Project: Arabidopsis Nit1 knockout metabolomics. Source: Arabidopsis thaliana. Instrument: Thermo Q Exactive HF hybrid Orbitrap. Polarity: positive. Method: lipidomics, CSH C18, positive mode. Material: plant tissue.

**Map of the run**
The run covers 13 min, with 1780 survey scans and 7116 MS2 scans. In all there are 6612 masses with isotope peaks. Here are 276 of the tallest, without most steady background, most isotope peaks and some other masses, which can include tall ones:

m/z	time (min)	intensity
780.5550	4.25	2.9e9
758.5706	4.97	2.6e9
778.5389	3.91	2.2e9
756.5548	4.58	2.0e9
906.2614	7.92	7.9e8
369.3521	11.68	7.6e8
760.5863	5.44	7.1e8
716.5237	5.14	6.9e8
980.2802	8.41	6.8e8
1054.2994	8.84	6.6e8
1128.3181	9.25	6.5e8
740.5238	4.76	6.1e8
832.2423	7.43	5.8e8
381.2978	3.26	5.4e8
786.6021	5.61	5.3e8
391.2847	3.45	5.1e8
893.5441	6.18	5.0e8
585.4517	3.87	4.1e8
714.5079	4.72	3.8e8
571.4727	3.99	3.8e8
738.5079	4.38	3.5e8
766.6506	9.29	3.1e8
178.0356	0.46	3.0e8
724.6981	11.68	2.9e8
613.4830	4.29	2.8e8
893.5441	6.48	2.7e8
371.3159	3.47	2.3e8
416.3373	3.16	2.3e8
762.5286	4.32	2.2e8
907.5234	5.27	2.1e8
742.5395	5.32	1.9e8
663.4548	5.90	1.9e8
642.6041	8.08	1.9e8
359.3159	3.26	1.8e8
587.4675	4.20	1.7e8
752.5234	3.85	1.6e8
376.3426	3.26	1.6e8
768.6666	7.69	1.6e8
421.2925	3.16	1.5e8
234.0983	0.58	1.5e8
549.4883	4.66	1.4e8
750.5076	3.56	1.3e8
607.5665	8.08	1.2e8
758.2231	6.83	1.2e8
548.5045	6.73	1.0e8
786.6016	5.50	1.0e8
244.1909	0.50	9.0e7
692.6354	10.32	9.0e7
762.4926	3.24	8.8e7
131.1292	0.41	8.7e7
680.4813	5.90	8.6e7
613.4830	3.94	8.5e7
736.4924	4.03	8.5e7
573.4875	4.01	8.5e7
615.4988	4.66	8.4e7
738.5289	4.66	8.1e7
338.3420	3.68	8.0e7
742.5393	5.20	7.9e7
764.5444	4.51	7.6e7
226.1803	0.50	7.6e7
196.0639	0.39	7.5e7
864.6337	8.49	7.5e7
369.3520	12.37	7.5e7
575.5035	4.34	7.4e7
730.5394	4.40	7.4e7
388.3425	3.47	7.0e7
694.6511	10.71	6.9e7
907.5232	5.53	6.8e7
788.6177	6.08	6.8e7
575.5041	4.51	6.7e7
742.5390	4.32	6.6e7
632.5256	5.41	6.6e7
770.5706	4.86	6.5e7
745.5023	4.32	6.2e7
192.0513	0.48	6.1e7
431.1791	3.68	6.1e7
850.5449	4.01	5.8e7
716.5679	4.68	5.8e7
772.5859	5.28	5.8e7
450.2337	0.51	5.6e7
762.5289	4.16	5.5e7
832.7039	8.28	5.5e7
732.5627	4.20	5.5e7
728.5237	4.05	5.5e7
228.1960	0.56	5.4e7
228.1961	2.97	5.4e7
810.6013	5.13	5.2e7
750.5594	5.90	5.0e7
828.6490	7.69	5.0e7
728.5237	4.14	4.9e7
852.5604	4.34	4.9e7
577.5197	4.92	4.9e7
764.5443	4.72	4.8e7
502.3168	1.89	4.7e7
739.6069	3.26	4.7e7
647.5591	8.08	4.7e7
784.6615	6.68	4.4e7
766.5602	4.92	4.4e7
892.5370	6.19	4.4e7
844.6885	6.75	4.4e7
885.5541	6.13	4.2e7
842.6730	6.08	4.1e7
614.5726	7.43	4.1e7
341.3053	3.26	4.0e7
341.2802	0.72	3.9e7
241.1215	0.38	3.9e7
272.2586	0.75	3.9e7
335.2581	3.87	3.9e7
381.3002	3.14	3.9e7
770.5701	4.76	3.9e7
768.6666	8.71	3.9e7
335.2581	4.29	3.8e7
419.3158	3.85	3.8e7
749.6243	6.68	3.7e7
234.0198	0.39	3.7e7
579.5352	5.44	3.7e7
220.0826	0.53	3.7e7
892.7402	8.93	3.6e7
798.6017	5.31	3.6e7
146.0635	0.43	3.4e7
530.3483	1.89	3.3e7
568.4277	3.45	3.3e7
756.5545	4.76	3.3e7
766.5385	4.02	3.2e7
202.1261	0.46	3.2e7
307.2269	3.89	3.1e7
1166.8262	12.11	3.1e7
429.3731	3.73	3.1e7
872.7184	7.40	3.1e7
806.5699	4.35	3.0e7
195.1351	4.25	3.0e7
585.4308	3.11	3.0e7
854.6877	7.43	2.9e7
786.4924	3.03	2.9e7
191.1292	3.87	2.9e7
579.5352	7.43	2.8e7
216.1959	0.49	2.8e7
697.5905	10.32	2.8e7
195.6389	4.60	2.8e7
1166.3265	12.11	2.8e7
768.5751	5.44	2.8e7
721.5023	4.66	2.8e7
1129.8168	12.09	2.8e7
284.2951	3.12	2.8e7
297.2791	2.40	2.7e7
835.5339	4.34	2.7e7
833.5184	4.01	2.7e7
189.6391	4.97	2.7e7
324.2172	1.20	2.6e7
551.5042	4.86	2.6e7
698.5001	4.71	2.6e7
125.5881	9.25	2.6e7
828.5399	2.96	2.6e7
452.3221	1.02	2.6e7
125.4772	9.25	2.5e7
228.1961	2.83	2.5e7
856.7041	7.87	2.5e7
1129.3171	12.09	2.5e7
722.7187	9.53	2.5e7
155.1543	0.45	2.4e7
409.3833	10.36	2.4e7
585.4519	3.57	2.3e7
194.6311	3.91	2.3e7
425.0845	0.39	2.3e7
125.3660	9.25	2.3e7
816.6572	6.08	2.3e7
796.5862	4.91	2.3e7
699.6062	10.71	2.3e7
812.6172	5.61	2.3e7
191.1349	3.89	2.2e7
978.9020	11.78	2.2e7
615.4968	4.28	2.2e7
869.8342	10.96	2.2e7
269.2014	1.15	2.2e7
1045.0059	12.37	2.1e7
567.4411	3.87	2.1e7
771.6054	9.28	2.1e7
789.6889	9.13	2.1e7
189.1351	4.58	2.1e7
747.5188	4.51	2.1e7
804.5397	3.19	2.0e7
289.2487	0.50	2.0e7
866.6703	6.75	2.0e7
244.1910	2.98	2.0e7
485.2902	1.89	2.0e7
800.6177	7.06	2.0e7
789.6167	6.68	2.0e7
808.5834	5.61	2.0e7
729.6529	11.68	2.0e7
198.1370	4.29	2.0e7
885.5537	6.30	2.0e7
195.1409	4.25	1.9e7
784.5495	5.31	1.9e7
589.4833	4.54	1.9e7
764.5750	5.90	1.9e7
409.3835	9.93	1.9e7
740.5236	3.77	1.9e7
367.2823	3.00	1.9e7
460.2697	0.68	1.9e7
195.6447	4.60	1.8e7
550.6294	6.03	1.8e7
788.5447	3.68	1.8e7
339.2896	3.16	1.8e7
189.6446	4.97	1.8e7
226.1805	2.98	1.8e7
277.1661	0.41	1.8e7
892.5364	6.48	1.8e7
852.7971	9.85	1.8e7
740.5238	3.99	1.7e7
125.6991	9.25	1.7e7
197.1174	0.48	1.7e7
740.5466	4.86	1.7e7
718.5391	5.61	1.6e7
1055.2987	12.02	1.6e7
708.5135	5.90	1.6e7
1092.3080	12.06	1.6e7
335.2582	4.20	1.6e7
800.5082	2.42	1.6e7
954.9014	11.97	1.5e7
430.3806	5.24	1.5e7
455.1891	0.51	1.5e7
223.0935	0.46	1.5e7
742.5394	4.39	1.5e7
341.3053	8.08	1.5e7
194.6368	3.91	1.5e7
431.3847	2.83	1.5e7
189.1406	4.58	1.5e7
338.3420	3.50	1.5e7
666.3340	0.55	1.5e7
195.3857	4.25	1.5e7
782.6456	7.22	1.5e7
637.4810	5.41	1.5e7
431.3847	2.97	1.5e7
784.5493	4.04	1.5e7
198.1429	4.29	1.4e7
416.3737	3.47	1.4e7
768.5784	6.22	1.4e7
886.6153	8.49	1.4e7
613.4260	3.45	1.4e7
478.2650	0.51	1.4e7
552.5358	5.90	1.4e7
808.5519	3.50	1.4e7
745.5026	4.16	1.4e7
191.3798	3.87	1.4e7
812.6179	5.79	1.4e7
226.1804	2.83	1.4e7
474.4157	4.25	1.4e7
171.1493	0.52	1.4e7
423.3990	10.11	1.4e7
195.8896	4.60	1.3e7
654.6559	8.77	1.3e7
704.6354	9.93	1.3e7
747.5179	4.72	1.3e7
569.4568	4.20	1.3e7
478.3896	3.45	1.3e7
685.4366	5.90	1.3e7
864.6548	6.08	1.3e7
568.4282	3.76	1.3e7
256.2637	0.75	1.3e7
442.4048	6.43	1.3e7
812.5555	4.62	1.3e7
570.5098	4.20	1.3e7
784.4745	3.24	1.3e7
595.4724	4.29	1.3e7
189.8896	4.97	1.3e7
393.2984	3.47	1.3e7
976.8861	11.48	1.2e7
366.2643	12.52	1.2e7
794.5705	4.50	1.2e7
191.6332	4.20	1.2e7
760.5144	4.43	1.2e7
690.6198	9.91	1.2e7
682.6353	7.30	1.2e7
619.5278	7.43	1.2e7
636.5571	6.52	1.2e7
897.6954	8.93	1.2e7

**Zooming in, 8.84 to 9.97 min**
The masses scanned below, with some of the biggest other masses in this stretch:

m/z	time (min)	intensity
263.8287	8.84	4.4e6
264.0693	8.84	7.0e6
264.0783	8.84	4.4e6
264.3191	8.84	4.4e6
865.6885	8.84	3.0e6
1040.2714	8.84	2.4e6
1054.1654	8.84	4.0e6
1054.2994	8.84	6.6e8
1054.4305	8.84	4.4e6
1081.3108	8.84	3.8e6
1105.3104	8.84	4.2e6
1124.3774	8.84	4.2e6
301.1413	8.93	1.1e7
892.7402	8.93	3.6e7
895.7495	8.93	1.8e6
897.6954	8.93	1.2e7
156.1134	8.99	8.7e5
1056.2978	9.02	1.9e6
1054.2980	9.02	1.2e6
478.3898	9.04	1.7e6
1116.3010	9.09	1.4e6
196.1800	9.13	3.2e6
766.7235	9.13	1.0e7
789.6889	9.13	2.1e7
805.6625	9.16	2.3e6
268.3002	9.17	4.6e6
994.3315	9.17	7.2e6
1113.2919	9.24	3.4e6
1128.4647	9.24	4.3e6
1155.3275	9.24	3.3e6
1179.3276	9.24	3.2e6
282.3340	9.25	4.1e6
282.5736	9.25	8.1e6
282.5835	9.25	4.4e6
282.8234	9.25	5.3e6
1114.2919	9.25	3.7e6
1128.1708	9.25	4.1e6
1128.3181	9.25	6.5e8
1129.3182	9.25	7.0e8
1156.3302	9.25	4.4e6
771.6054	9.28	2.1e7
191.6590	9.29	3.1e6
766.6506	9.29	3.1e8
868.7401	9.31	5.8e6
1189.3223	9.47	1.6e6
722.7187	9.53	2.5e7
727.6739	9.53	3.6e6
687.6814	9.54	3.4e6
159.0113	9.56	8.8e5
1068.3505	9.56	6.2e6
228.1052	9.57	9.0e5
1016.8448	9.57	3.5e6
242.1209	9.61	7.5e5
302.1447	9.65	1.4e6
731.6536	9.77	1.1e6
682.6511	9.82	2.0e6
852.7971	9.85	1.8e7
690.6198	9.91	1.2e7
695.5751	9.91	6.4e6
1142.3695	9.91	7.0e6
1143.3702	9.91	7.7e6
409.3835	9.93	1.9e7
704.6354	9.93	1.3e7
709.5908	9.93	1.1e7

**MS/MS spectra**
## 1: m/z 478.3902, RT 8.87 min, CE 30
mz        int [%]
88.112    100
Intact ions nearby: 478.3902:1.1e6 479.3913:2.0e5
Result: Ion formula C29H52NO4+; adduct and structure open. A better scan would help confirm this. Estimated probability 0.92.
Peak formulas, by exact mass:
  88.112 = C5H14N+

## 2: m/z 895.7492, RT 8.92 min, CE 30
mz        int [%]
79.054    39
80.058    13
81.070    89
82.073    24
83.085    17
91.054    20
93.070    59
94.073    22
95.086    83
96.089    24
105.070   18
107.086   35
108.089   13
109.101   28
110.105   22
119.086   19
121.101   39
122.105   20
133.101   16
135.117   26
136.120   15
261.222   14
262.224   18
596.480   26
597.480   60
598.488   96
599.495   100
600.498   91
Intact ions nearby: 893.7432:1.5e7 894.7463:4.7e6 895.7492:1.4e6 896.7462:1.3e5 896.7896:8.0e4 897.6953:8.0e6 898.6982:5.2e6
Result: Small ions: 135.117 C10H15+, 133.101 C10H13+, 121.101 C9H13+, 119.086 C9H11+, 109.101 C8H13+, 107.086 C8H11+, 105.070 C8H9+, 95.086 C7H11+, 93.070 C7H9+, 91.054 C7H7+, 83.085 C6H11+, 81.070 C6H9+, 79.054 C6H7+. Possible markers: 91.054 (benzyl or tropylium).

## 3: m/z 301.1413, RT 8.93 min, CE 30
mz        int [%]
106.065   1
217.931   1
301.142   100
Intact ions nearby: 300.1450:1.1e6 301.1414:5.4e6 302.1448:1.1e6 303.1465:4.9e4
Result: Ion formula probably C16H22NaO4+. A better scan would help confirm this.

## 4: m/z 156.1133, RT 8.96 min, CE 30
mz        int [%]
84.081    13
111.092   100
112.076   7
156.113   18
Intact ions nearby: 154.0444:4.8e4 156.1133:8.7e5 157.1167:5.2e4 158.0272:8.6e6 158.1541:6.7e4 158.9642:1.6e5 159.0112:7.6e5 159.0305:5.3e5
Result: Ion C7H14N3O+, likely [M+H]+ of C7H13N3O; structure open. Estimated probability 0.71. Likely class: Carboxylic acids and derivatives.
Peak formulas, by exact mass:
  84.081 = C5H10N+ (C2H4N2O lost)
  111.092 = C6H11N2+ (CH3NO lost)
  112.076 = C6H10NO+ (CH4N2 lost)
  156.113 = C7H14N3O+ precursor

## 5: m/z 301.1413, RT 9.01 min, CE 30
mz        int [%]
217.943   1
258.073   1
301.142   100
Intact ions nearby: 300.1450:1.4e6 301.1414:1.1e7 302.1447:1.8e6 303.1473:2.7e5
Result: Ion formula probably C16H22NaO4+. A better scan would help confirm this.

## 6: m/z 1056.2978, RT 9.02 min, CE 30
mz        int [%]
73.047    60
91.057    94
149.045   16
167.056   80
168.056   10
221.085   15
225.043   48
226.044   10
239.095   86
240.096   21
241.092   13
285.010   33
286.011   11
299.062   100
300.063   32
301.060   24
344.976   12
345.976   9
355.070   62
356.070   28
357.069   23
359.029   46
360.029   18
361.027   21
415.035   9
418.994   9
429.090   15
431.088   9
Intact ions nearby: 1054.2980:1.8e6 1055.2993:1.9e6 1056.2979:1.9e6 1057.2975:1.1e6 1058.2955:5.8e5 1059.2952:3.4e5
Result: Likely siloxane background ion. Estimated probability 0.95.

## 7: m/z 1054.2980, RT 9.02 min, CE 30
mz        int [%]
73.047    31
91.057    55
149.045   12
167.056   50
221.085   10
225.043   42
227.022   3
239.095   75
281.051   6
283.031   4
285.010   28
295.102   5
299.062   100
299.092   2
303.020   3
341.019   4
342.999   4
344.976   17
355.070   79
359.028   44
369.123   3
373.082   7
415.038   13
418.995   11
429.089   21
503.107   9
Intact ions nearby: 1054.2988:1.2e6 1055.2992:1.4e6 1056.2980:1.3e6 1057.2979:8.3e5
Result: Likely siloxane background ion. Estimated probability 0.95.

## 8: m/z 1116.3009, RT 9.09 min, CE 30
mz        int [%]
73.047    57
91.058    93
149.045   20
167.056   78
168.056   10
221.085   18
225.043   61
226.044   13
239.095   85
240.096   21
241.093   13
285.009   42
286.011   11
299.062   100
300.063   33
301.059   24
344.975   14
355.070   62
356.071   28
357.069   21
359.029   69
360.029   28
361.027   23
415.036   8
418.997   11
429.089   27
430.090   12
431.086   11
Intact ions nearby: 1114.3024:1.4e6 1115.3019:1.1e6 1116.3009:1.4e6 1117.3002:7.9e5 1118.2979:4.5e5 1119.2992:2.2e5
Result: Likely siloxane background ion. Estimated probability 0.95.

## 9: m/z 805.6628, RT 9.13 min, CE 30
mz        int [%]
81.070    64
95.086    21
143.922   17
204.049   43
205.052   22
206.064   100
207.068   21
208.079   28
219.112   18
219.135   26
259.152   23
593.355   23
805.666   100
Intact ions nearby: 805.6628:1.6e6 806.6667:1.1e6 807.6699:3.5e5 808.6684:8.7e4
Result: Small ions: 95.086 C7H11+, 81.070 C6H9+.

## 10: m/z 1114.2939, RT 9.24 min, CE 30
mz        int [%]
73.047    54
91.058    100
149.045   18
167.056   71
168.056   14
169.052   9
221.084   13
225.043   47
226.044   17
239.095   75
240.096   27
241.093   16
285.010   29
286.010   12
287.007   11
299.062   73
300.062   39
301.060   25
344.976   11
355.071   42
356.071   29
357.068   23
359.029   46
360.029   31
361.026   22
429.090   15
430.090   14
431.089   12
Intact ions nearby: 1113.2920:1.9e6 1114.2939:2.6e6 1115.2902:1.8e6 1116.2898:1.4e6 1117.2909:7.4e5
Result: Likely siloxane background ion. Estimated probability 0.95.

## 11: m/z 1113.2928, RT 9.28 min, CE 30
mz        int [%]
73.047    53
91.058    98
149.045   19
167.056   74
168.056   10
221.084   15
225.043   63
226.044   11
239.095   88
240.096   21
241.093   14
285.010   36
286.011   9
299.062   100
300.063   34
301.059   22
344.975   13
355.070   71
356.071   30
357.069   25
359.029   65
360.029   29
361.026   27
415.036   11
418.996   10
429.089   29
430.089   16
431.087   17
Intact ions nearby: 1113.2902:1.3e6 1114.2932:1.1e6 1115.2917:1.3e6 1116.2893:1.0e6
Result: Likely siloxane background ion. Estimated probability 0.95.

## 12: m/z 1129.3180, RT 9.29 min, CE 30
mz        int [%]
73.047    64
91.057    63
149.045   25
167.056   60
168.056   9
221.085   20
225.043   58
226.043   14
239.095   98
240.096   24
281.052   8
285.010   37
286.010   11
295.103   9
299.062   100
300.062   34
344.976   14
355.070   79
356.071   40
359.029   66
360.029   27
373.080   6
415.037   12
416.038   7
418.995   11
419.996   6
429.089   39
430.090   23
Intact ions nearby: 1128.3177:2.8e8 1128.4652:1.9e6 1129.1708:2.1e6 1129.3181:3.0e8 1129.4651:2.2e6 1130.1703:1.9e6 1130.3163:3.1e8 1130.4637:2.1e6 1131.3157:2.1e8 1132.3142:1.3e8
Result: Likely siloxane background ion. Estimated probability 0.95.

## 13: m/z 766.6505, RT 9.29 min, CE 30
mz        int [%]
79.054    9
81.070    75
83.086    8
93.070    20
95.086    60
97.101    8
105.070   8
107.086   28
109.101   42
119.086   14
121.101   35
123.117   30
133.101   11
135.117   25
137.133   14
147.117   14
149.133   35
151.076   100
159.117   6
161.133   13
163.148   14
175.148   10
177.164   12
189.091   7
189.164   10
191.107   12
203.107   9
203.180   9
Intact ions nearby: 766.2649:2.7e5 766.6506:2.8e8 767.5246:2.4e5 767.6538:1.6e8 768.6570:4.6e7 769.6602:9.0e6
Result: [M+NH4]+ of C53H80O2; best candidate, uncertain: Plastoquinone, CC(C)=CCCC(C)=CCCC(C)=CCCC(C)=CCCC(C)=CCCC(C)=CCCC(C)=CCCC(C)=CCCC(C)=CCC1=CC(=O)C(C)=C(C)C1=O. Estimated probability 0.67.
Peak formulas, by exact mass:
  79.054 = C6H7+
  81.070 = C6H9+
  83.086 = C6H11+
  93.070 = C7H9+
  95.086 = C7H11+
  97.101 = C7H13+
  105.070 = C8H9+
  107.086 = C8H11+
  109.101 = C8H13+
  119.086 = C9H11+
  121.101 = C9H13+
  123.117 = C9H15+
  133.101 = C10H13+
  135.117 = C10H15+
  137.133 = C10H17+
  147.117 = C11H15+
  149.133 = C11H17+
  151.076 = C9H11O2+
  159.117 = C12H15+
  161.133 = C12H17+
  163.148 = C12H19+
  175.148 = C13H19+
  177.164 = C13H21+
  189.091 = C12H13O2+
  189.164 = C14H21+
  191.107 = C12H15O2+
  203.107 = C13H15O2+
  203.180 = C15H23+
Candidates for C53H80O2 [M+NH4]+, with the chance of each:
  Plastoquinone, CC(C)=CCCC(C)=CCCC(C)=CCCC(C)=CCCC(C)=CCCC(C)=CCCC(C)=CCCC(C)=CCCC(C)=CCC1=CC(=O)C(C)=C(C)C1=O, p=0.67
  none of these, p=0.33

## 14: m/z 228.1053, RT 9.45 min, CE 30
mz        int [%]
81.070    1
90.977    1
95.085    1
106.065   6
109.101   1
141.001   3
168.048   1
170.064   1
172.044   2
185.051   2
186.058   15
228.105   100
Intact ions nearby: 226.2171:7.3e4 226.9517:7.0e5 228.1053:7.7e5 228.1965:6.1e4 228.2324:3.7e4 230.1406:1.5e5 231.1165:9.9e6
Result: Neutral losses: C3H6 to 186.058, C4H8 to 172.044. Candidate ion formulas, none certain: C11H18NO2S+, score 0.86. Top candidate: [M+H]+ of C11H17NO2S. Under C11H18NO2S+: peaks explained: 186.058 C8H12NO2S+, 172.044 C7H10NO2S+, 170.064 C8H12NOS+, 168.048 C8H10NOS+, 141.001 C6H5O2S+, 106.065 C7H8N+, 95.085 C7H11+, 81.070 C6H9+.

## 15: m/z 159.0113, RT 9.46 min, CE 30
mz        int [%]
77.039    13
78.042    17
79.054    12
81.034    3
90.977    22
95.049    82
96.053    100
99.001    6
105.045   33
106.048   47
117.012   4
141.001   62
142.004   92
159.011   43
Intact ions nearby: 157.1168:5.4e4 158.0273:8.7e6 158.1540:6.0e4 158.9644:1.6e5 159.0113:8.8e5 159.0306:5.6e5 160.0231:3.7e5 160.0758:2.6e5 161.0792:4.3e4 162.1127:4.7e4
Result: Ion formula C6H7O3S+; adduct and structure open. Some main peaks are unassigned, so the spectrum may be mixed.

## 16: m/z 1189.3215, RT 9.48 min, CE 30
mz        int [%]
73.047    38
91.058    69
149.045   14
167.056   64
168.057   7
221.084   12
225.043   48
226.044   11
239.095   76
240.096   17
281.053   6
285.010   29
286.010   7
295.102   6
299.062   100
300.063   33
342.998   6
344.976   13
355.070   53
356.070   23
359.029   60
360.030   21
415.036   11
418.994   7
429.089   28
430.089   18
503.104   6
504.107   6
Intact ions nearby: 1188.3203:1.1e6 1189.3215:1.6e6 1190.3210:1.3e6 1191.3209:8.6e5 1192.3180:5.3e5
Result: Likely siloxane background ion. Estimated probability 0.95.

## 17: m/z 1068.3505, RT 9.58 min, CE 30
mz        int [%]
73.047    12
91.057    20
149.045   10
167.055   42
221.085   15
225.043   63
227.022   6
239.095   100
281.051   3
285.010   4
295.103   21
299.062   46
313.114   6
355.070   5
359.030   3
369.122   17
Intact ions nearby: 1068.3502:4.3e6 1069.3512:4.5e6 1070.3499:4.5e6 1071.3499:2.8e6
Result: Likely siloxane background ion. Estimated probability 0.95.

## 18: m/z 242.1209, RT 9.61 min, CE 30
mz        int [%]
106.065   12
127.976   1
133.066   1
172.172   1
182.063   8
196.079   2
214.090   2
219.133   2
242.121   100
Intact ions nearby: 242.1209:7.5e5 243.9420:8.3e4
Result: Neutral losses: C2H4 to 214.090, C2H6O to 196.079. Candidate ion formulas, none certain: C12H20NO2S+, score 0.78. Top candidate: [M+H]+ of C12H19NO2S. Under C12H20NO2S+: fragment formulas: 214.090 C10H16NO2S+, 196.079 C10H14NOS+, 182.063 C9H12NOS+, 133.066 C9H9O+, 106.065 C7H8N+.

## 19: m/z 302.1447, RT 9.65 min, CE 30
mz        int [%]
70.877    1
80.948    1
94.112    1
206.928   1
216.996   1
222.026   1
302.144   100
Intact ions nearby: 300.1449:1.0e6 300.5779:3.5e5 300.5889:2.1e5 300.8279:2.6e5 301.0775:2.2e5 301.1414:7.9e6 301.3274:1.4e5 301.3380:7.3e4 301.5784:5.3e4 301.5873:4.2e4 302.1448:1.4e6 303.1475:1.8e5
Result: Ion formula probably C16H22NaO4+. What was isolated is the M+1 isotope of that ion.

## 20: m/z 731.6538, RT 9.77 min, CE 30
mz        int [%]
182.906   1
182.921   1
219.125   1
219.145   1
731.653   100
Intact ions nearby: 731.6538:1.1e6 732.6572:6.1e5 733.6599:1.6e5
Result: Ion formula C45H88NaO5+; adduct and structure open. Another ion of the same compound would help confirm this.

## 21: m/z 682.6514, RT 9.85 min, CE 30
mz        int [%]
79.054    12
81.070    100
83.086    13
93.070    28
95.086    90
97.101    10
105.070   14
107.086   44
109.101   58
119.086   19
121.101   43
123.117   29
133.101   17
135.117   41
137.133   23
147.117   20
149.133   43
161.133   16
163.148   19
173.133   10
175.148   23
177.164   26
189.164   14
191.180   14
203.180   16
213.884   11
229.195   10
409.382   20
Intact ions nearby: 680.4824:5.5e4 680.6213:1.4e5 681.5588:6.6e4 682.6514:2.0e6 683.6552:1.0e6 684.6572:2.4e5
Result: Ion C46H84NO2+, likely [M+NH4]+ of C46H80O2; structure open. Estimated probability 0.81.
Peak formulas, by exact mass:
  79.054 = C6H7+
  81.070 = C6H9+
  83.086 = C6H11+
  93.070 = C7H9+
  95.086 = C7H11+
  97.101 = C7H13+
  105.070 = C8H9+
  107.086 = C8H11+
  109.101 = C8H13+
  119.086 = C9H11+
  121.101 = C9H13+
  123.117 = C9H15+
  133.101 = C10H13+
  135.117 = C10H15+
  137.133 = C10H17+
  147.117 = C11H15+
  149.133 = C11H17+
  161.133 = C12H17+
  163.148 = C12H19+
  173.133 = C13H17+
  175.148 = C13H19+
  177.164 = C13H21+
  189.164 = C14H21+
  191.180 = C14H23+
  203.180 = C15H23+
  229.195 = C17H25+
  409.382 = C30H49+

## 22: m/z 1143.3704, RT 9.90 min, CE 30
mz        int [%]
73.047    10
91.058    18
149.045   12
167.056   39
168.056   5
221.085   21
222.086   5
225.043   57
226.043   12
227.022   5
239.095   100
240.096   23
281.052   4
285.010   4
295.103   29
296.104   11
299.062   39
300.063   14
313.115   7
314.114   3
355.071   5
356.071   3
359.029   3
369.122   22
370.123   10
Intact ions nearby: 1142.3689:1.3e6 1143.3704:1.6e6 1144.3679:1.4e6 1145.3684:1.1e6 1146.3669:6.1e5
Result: Likely siloxane background ion. Estimated probability 0.95.

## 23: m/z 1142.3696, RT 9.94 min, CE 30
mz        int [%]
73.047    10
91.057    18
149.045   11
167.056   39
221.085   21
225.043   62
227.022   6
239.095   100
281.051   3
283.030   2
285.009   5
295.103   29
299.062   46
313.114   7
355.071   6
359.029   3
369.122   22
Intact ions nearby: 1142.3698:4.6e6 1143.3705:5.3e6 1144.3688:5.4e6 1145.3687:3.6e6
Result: Likely siloxane background ion. Estimated probability 0.95.

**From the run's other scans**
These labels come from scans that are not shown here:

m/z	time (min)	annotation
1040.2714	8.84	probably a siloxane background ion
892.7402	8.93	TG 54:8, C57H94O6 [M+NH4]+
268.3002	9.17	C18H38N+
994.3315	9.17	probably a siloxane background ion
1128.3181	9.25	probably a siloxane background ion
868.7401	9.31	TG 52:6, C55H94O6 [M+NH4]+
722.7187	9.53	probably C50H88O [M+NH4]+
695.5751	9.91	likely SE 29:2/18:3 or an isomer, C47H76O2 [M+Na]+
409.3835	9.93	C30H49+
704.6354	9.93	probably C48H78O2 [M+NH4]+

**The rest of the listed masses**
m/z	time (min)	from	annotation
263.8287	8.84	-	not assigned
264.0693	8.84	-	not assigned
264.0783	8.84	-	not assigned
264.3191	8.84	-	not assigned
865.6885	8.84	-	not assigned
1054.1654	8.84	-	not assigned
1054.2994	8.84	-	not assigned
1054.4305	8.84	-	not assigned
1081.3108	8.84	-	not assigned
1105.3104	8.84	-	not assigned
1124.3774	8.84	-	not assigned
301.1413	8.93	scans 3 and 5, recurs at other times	tentatively C16H22NaO4+ (perhaps background, or a peak's tail)
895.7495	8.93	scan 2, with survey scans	probably an isotope peak of 892.7402
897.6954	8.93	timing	probably [M+Na]+ of the molecule that gives 892.7402 (TG 54:8)
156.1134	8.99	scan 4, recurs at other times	probably C7H13N3O [M+H]+ (perhaps background, or a peak's tail)
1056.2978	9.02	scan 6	probably a siloxane background ion
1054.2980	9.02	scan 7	probably a siloxane background ion
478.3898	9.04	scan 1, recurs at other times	probably C29H52NO4+ (perhaps background, or a peak's tail)
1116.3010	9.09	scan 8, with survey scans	probably an isotope peak of 1114.3021
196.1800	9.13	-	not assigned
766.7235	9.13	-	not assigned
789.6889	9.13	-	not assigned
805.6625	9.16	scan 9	not assigned
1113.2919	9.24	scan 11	probably a siloxane background ion
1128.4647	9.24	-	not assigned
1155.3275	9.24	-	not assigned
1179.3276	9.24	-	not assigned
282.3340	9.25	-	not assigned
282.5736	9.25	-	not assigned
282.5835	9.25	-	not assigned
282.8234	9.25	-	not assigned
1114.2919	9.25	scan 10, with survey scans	probably an isotope peak of 1113.2919
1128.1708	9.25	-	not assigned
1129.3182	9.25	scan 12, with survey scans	probably an isotope peak of 1128.3181
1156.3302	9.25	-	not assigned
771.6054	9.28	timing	probably [M+Na]+ of the molecule that gives 766.6506 (tentatively Plastoquinone)
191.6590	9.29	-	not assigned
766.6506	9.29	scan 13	tentatively Plastoquinone, C53H80O2 [M+NH4]+
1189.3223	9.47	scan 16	probably a siloxane background ion
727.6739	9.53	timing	probably [M+Na]+ of the molecule that gives 722.7187 (C50H88O)
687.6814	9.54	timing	probably [M+H-H2O]+ of the molecule that gives 722.7187 (C50H88O)
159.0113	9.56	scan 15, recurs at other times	probably C6H7O3S+ (the spectrum may be mixed) (perhaps background, or a peak's tail)
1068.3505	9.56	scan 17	probably a siloxane background ion
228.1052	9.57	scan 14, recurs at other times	not assigned (perhaps background, or a peak's tail)
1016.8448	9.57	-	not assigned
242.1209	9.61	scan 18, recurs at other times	not assigned (perhaps background, or a peak's tail)
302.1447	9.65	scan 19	perhaps an isotope peak of C16H22NaO4+
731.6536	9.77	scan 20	probably C45H88NaO5+
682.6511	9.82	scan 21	probably C46H80O2 [M+NH4]+
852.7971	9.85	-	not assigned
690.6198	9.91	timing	probably [M+NH4]+ of the molecule that gives 695.5751 (likely SE 29:2/18:3 or an isomer)
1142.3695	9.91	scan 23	probably a siloxane background ion
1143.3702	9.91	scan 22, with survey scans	probably an isotope peak of 1142.3695
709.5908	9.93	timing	probably [M+Na]+ of the molecule that gives 704.6354 (C48H78O2)

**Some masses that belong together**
- At 8.93 min, 2 masses probably come from one molecule, TG 54:8 (C57H94O6): 892.7402 [M+NH4]+ and 897.6954 [M+Na]+.
- At 9.29 min, 2 masses probably come from one molecule, tentatively Plastoquinone (C53H80O2): 766.6506 [M+NH4]+ and 771.6054 [M+Na]+.
- At 9.53 min, 3 masses probably come from one molecule, C50H88O: 722.7187 [M+NH4]+, 727.6739 [M+Na]+ and 687.6814 [M+H-H2O]+.
- At 9.91 min, 2 masses probably come from one molecule, likely SE 29:2/18:3 or an isomer (C47H76O2): 695.5751 [M+Na]+ and 690.6198 [M+NH4]+.
- At 9.93 min, 2 masses probably come from one molecule, C48H78O2: 704.6354 [M+NH4]+ and 709.5908 [M+Na]+.